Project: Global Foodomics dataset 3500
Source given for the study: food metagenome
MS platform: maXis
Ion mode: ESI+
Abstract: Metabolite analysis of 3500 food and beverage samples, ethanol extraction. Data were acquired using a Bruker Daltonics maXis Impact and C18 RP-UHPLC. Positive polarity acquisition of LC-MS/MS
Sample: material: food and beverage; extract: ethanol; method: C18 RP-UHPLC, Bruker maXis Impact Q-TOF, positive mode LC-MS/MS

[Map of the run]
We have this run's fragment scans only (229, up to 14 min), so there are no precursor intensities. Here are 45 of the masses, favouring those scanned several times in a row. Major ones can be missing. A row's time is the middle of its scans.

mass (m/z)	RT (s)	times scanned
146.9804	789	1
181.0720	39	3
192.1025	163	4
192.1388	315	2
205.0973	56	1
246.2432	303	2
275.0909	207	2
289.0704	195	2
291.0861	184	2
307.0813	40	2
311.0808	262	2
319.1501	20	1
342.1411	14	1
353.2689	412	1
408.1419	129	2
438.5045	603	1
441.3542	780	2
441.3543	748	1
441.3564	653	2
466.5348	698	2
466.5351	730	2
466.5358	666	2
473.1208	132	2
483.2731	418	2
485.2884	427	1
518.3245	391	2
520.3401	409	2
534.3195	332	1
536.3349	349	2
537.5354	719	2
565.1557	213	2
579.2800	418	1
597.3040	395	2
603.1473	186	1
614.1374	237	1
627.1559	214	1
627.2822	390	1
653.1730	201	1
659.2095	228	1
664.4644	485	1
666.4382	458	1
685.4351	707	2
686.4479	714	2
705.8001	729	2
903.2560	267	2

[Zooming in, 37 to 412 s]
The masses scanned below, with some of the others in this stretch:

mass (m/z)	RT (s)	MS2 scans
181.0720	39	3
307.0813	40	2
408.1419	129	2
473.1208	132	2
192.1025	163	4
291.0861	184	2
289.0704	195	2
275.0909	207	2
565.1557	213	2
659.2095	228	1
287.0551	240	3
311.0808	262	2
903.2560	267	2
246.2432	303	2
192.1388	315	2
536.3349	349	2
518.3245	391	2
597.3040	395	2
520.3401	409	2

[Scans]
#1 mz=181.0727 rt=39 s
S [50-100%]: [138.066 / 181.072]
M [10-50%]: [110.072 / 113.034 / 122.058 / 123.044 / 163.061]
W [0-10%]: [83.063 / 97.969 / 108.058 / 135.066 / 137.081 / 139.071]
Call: Neutral formula C7H8N4O2 ([M+H]+); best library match Theobromine, SMILES Cn1c(=O)[nH]c(=O)c2c1ncn2C. Belongs to Imidazopyrimidines.
Fragment ions: 110.072: C5H8N3+ | 113.034: C4H5N2O2+ | 122.058: C5H6N4+• | 135.066: C6H7N4+ | 138.066: C6H8N3O+ | 163.061: C7H7N4O+ | 181.072: C7H9N4O2+ precursor

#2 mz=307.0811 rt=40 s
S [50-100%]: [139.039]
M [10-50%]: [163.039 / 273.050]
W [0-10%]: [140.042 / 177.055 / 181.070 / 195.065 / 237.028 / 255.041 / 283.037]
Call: Formula C15H14O7, ion [M+H]+. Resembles Epigallocatechin (Oc1cc(O)c2c(c1)OC(c1cc(O)c(O)c(O)c1)C(O)C2) but not peak for peak; possibly an isomer.
Fragment ions: 139.039: C7H7O3+ | 163.039: C9H7O3+ | 177.055: C10H9O3+ | 195.065: C10H11O4+

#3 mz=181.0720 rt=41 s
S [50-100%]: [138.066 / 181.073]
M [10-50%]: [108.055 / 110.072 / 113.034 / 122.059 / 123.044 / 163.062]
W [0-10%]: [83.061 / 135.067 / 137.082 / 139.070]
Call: [M+H]+, C7H8N4O2, Cn1cnc2c1c(=O)[nH]c(=O)n2C, Theobromine [level 2]. Class: Imidazopyrimidines.
Fragment ions: 83.061: C4H7N2+ | 108.055: C5H6N3+ | 110.072: C5H8N3+ | 113.034: C4H5N2O2+ | 122.059: C5H6N4+• | 135.067: C6H7N4+ | 137.082: C6H9N4+ | 138.066: C6H8N3O+ | 163.062: C7H7N4O+ | 181.073: C7H9N4O2+ precursor

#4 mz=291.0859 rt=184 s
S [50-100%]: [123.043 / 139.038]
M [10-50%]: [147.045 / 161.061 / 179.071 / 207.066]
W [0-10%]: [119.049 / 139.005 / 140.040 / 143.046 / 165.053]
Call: [M+H]+, C15H14O6, OC1Cc2c(O)cc(O)cc2OC1c1ccc(O)c(O)c1, epicatechin [level 2] Alternative with the same formula: 3`,4,4`,5,7-Pentahydroxyflavan (Oc1cc(O)c2c(c1)OC(c1ccc(O)c(O)c1)CC2O).
Fragment ions: 119.049: C8H7O+ | 139.038: C7H7O3+ | 147.045: C9H7O2+ | 179.071: C10H11O3+ | 207.066: C11H11O4+

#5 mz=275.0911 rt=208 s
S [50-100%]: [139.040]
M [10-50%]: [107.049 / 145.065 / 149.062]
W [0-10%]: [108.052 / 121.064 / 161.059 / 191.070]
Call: Level 2: Afzelechin | C15H14O5 | [M+H]+ | Oc1ccc(C2Oc3cc(O)cc(O)c3CC2O)cc1.
Fragment ions: 107.049: C7H7O+ hydroxybenzyl | 139.040: C7H7O3+ | 145.065: C10H9O+ | 161.059: C10H9O2+ | 191.070: C11H11O3+

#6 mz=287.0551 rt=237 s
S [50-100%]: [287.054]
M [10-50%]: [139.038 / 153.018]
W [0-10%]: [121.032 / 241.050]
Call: Composition C15H11O6+; not identified further.
Fragment ions: 153.018: C7H5O4+ | 241.050: C14H9O4+ | 287.054: C15H11O6+ precursor

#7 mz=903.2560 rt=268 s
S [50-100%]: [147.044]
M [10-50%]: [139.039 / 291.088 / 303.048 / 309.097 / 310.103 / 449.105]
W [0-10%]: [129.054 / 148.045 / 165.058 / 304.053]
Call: Composition C42H47O22+; not identified further. Class: Flavonoids.
Fragment ions: 129.054: C6H9O3+ | 139.039: C7H7O3+ | 147.044: C9H7O2+ | 309.097: C15H17O7+

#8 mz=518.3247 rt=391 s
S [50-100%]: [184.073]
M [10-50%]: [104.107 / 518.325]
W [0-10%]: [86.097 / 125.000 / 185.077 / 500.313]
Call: LPC 18:3, C26H48NO7P, [M+H]+; lysophosphatidylcholine by its class-specific fragments. Double-bond position and branching are not determined.
Fragment ions: 86.097: C5H12N+ | 104.107: C5H14NO+ | 125.000: C2H6O4P+ | 184.073: C5H15NO4P+ | 500.313: C26H47NO6P+ | 518.325: C26H49NO7P+ precursor

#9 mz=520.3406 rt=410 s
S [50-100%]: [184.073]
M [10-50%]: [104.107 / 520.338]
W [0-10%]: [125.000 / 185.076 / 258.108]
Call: lysophosphatidylcholine; LPC 18:2; C26H50NO7P; [M+H]+. Double-bond position and branching are not determined.
Fragment ions: 104.107: C5H14NO+ | 125.000: C2H6O4P+ | 184.073: C5H15NO4P+ | 520.338: C26H51NO7P+ precursor

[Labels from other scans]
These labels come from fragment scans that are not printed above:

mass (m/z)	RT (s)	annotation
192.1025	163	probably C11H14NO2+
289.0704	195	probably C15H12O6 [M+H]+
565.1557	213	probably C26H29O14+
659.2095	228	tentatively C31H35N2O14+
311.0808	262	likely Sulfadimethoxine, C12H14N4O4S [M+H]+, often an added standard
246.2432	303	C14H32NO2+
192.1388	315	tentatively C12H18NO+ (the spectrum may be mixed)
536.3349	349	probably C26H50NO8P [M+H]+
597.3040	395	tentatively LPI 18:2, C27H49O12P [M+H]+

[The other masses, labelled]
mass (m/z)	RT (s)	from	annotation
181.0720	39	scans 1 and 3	putatively Theobromine, C7H8N4O2 [M+H]+
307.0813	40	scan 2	tentatively Epigallocatechin or an isomer, C15H14O7 [M+H]+
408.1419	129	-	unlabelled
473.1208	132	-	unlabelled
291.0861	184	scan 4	putatively epicatechin or an isomer, C15H14O6 [M+H]+
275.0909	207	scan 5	putatively Afzelechin, C15H14O5 [M+H]+
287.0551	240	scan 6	C15H11O6+
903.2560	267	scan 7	C42H47O22+
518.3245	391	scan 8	LPC 18:3, C26H48NO7P [M+H]+
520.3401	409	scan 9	LPC 18:2, C26H50NO7P [M+H]+